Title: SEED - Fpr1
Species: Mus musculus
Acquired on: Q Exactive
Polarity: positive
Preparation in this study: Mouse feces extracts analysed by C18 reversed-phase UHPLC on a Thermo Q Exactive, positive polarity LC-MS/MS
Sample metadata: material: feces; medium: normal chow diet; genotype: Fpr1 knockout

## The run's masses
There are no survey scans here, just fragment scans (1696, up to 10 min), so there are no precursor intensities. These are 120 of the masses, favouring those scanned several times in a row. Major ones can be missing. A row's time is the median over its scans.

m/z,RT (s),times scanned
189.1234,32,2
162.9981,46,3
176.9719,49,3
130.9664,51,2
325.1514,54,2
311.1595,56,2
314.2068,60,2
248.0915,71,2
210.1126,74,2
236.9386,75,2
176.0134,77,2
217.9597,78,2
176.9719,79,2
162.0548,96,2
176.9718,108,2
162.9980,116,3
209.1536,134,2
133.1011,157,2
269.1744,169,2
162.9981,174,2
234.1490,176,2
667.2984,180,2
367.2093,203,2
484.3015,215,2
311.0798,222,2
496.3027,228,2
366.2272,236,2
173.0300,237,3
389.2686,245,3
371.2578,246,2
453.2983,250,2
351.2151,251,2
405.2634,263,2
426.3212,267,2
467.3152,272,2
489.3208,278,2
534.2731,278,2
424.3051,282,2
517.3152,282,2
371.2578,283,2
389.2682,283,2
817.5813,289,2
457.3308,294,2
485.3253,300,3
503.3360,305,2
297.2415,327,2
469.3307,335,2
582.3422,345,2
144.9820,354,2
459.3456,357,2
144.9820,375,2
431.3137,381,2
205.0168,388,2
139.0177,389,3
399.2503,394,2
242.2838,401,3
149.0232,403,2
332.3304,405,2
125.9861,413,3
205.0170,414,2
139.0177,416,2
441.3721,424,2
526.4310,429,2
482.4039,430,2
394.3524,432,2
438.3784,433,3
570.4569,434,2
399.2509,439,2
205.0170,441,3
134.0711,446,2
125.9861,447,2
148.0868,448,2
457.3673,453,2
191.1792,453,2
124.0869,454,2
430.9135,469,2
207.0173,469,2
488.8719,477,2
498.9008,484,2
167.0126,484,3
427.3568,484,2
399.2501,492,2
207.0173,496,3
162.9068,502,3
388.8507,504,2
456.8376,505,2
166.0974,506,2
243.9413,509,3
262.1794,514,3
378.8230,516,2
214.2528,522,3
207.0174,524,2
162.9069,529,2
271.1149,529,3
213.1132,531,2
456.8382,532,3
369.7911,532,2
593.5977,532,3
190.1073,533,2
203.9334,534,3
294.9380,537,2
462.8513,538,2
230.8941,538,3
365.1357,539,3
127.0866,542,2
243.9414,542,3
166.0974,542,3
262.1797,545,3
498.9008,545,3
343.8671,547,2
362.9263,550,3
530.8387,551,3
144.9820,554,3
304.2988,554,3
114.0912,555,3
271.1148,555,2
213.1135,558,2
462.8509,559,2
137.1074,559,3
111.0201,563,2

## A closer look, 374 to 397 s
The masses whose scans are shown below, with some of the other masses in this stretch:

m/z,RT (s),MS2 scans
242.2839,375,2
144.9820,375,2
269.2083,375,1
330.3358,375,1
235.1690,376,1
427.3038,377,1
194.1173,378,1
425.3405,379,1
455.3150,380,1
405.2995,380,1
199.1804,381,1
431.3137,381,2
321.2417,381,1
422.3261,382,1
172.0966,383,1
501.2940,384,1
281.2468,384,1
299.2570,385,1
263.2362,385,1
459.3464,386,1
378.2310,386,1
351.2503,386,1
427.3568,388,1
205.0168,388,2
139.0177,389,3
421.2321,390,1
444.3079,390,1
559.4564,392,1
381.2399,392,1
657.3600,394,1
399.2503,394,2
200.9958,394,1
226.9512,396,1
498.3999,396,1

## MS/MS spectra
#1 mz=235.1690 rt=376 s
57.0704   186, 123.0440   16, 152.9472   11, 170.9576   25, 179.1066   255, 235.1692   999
Likely 3,5-Ditert-butyl-4-hydroxybenzaldehyde, CC(C)(C)c1cc(C=O)cc(C(C)(C)C)c1O (C15H22O2, [M+H]+). (p = 0.88).
Fragment ions: 57.0704 = C4H9+ from *C(C)(C)C; 123.0440 = C7H7O2+; 179.1066 = C11H15O2+ from *c1cc(C=O)cc(C(C)(C)C)c1O; 235.1692 = C15H23O2+ precursor
Chance of each structure for C15H22O2 [M+H]+: 3,5-Ditert-butyl-4-hydroxybenzaldehyde, CC(C)(C)c1cc(C=O)cc(C(C)(C)C)c1O: 0.88; 3,5-Di-tert-butylsalicylaldehyde, CC(C)(C)c1cc(C=O)c(O)c(C(C)(C)C)c1: 0.06; something else: 0.06

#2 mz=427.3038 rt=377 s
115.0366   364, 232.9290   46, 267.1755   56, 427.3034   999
C22H44NaO6+; most likely C22H44O6 as [M+Na]+. No structure assigned. A better scan would help confirm this. (p = 0.86).
Fragment ions: 115.0366 = C3H8NaO3+; 427.3034 = C22H44NaO6+ precursor

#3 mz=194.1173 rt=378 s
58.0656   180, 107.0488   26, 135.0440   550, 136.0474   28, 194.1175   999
Tentatively (4-carboxyphenyl)methyl-trimethylazanium, C[N+](C)(C)Cc1ccc(C(=O)O)cc1 (C11H16NO2, [M]+). (p = 0.58).
Fragment ions: 58.0656 = C3H8N+; 107.0488 = C7H7O+ loss of C4H9NO; 135.0440 = C8H7O2+ loss of C3H9N; 194.1175 = C11H16NO2+ precursor
Chance of each structure for C11H16NO2 [M]+: (4-carboxyphenyl)methyl-trimethylazanium, C[N+](C)(C)Cc1ccc(C(=O)O)cc1: 0.58; (3-carboxyphenyl)methyl-trimethylazanium, C[N+](C)(C)Cc1cccc(C(=O)O)c1: 0.06; something else: 0.36

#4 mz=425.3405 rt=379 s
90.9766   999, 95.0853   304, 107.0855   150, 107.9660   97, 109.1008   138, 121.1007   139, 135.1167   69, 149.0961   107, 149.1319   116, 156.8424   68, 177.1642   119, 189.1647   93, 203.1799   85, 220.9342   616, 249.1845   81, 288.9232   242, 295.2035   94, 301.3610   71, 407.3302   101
Tentative composition C29H45O2+. A better scan would help confirm this. Much of the strong signal is not assigned to this ion.

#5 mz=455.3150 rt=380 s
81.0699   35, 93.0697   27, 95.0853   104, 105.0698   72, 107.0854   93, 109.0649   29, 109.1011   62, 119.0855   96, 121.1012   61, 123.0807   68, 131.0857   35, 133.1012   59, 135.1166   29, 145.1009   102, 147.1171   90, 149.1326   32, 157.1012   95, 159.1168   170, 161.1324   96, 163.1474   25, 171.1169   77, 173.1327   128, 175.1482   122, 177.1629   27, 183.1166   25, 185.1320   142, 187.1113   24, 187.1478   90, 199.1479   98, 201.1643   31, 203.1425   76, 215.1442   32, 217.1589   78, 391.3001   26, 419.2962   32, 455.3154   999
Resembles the [M+H-H2O]+ spectrum of enoxolone (CC1(C(=O)O)CCC2(C)CCC3(C)C(=CC(=O)C4C5(C)CCC(O)C(C)(C)C5CCC43C)C2C1, m/z 453.3363); the precursor differs by +O -CH2. (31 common, 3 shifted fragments) Ion formula C29H43O4+. The link is tentative.
Fragment ions: 81.0699 = C6H9+; 93.0697 = C7H9+; 95.0853 = C7H11+; 105.0698 = C8H9+; 107.0854 = C8H11+; 109.0649 = C7H9O+; 109.1011 = C8H13+; 119.0855 = C9H11+; 121.1012 = C9H13+; 123.0807 = C8H11O+; 131.0857 = C10H11+; 133.1012 = C10H13+; 135.1166 = C10H15+; 145.1009 = C11H13+; 147.1171 = C11H15+; 149.1326 = C11H17+; 157.1012 = C12H13+; 159.1168 = C12H15+; 161.1324 = C12H17+; 163.1474 = C12H19+; 171.1169 = C13H15+; 173.1327 = C13H17+; 175.1482 = C13H19+; 183.1166 = C14H15+; 185.1320 = C14H17+; 187.1113 = C13H15O+; 187.1478 = C14H19+; 199.1479 = C15H19+; 201.1643 = C15H21+; 203.1425 = C14H19O+; 217.1589 = C15H21O+; 455.3154 = C29H43O4+ precursor

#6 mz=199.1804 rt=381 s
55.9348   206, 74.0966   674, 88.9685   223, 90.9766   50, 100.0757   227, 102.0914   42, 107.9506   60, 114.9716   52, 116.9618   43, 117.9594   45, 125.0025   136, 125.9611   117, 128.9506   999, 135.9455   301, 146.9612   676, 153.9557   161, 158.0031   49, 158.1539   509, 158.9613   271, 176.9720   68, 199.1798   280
Tentative composition C11H23N2O+. Much of the strong signal is not assigned to this ion.

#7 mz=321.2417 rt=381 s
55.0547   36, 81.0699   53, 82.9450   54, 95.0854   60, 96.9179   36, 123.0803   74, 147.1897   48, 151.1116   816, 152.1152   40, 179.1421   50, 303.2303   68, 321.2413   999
C20H33O3+; most likely C20H32O3 as [M+H]+. No structure assigned. (p = 0.85).
Fragment ions: 55.0547 = C4H7+; 81.0699 = C6H9+; 95.0854 = C7H11+; 123.0803 = C8H11O+; 151.1116 = C10H15O+; 179.1421 = C12H19O+; 321.2413 = C20H33O3+ precursor
Chance of each structure for C20H32O3 [M+H]+: 11-(3,4-dimethyl-5-propylfuran-2-yl)undec-10-enoic acid, CCCc1oc(C=CCCCCCCCCC(=O)O)c(C)c1C: 0.53; something else: 0.47

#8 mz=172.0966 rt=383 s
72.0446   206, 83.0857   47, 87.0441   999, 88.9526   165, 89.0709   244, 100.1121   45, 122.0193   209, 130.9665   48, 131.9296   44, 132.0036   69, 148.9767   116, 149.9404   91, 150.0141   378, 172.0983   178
Tentative composition C8H14NO3+. (p = 0.72).
Fragment ions: 72.0446 = C3H6NO+; 83.0857 = C6H11+ loss of C2H3NO3; 87.0441 = C4H7O2+ loss of C4H7NO; 100.1121 = C6H14N+ loss of C2O3; 172.0983 = C8H14NO3+ precursor

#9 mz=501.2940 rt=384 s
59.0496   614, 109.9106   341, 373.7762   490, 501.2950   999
Tentative composition C24H47NaO7P+. This ion alone may not settle the call.

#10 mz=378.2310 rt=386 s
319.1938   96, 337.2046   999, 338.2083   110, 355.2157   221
Formula candidates: C18H36NO5S+, score 0.16. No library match.

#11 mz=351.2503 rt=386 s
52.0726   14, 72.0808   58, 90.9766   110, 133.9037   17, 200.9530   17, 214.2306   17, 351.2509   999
Composition C19H36NaO4+; not identified further. This ion alone may not settle the call.

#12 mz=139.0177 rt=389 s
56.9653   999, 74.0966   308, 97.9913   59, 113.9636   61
Likely inorganic or metal-containing ion. (p = 0.80)

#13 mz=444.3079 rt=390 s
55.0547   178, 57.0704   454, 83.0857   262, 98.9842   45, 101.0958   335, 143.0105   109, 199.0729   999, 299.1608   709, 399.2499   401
C20H47NO7P+; most likely C20H43O7P as [M+NH4]+. No structure assigned. (p = 0.88). Class: Organic phosphoric acids and derivatives.
Fragment ions: 55.0547 = C4H7+; 57.0704 = C4H9+; 83.0857 = C6H11+; 98.9842 = H4O4P+; 101.0958 = C6H13O+; 143.0105 = C2H8O5P+; 199.0729 = C6H16O5P+; 299.1608 = C12H28O6P+; 399.2499 = C18H40O7P+ loss of C2H7N

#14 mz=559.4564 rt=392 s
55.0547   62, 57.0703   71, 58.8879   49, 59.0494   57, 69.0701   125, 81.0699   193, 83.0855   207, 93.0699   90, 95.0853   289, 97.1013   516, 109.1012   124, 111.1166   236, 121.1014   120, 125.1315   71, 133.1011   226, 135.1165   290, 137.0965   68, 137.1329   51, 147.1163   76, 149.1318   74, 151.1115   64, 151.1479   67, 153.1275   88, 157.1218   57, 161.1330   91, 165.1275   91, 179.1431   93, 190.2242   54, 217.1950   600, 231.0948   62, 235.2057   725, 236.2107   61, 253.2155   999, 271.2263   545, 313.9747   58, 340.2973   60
Formula candidates: C32H63O7+, score 0.88. If right, neutral C32H62O7, [M+H]+. If C32H63O7+: peaks explained: 271.2263 C16H31O3+, 253.2155 C16H29O2+, 235.2057 C16H27O+, 217.1950 C16H25+, 179.1431 C12H19O+, 165.1275 C11H17O+, 161.1330 C12H17+, 157.1218 C9H17O2+, 153.1275 C10H17O+, 151.1479 C11H19+, 151.1115 C10H15O+, 149.1318 C11H17+, 147.1163 C11H15+, 137.1329 C10H17+, 137.0965 C9H13O+, 135.1165 C10H15+, 133.1011 C10H13+, 125.1315 C9H17+, 121.1014 C9H13+, 111.1166 C8H15+, 109.1012 C8H13+, 97.1013 C7H13+, 95.0853 C7H11+, 93.0699 C7H9+, 83.0855 C6H11+, 81.0699 C6H9+, 69.0701 C5H9+, 59.0494 C3H7O+, 57.0703 C4H9+, 55.0547 C4H7+. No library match.

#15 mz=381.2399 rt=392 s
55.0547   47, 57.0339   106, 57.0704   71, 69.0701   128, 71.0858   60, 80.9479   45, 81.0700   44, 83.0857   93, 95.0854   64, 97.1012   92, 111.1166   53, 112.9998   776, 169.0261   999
Tentative composition C18H38O6P+. This ion alone may not settle the call. (p = 0.64).
Fragment ions: 55.0547 = C4H7+; 57.0339 = C3H5O+; 57.0704 = C4H9+; 69.0701 = C5H9+; 71.0858 = C5H11+; 81.0700 = C6H9+; 83.0857 = C6H11+; 95.0854 = C7H11+; 97.1012 = C7H13+; 111.1166 = C8H15+; 112.9998 = CH6O4P+; 169.0261 = C4H10O5P+

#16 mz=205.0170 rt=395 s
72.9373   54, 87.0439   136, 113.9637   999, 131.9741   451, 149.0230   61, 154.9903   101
Likely inorganic or metal-containing ion. (p = 0.80)

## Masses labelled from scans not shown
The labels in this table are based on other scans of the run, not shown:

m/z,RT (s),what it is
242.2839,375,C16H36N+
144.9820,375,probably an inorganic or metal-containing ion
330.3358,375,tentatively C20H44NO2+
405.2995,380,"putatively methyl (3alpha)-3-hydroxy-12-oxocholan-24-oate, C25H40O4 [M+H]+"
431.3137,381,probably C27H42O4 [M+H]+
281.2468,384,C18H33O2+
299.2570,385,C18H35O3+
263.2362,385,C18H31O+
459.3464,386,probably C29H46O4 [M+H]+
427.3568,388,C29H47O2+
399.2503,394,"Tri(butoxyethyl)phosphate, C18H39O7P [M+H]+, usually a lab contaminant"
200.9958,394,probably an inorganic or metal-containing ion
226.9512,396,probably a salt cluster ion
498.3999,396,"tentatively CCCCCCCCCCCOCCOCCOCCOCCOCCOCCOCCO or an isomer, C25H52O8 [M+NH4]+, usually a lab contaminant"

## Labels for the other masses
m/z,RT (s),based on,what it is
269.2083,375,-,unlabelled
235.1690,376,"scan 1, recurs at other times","likely 3,5-Ditert-butyl-4-hydroxybenzaldehyde, C15H22O2 [M+H]+, usually a lab contaminant (perhaps background, or a peak's tail)"
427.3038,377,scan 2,probably C22H44O6 [M+Na]+
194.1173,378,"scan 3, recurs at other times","tentatively (4-carboxyphenyl)methyl-trimethylazanium, C11H16NO2 [M]+, usually a lab contaminant (perhaps background, or a peak's tail)"
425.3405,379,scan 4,tentatively C29H45O2+ (the spectrum may be mixed)
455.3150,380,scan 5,C29H43O4+
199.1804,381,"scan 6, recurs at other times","tentatively C11H23N2O+ (the spectrum may be mixed) (perhaps background, or a peak's tail)"
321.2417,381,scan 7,probably C20H32O3 [M+H]+
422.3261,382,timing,probably [M+NH4]+ of the molecule that gives 405.2995 (C25H40O4)
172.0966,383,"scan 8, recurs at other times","tentatively C8H14NO3+ (perhaps background, or a peak's tail)"
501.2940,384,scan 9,tentatively C24H47NaO7P+
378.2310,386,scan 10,unlabelled
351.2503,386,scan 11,probably C19H36NaO4+
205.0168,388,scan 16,probably an inorganic or metal-containing ion
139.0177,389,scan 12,probably an inorganic or metal-containing ion
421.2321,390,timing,"probably [M+Na]+ of the molecule that gives 399.2503 (Tri(butoxyethyl)phosphate), usually a lab contaminant"
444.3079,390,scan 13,probably C20H43O7P [M+NH4]+
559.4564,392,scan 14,unlabelled
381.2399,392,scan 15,tentatively C18H38O6P+
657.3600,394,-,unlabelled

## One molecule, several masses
- At 380 s, 2 masses probably come from one molecule, putatively methyl (3alpha)-3-hydroxy-12-oxocholan-24-oate (C25H40O4): 405.2995 [M+H]+ and 422.3261 [M+NH4]+.
- At 394 s, 2 masses probably come from one molecule, Tri(butoxyethyl)phosphate (C18H39O7P), usually a lab contaminant: 399.2503 [M+H]+ and 421.2321 [M+Na]+.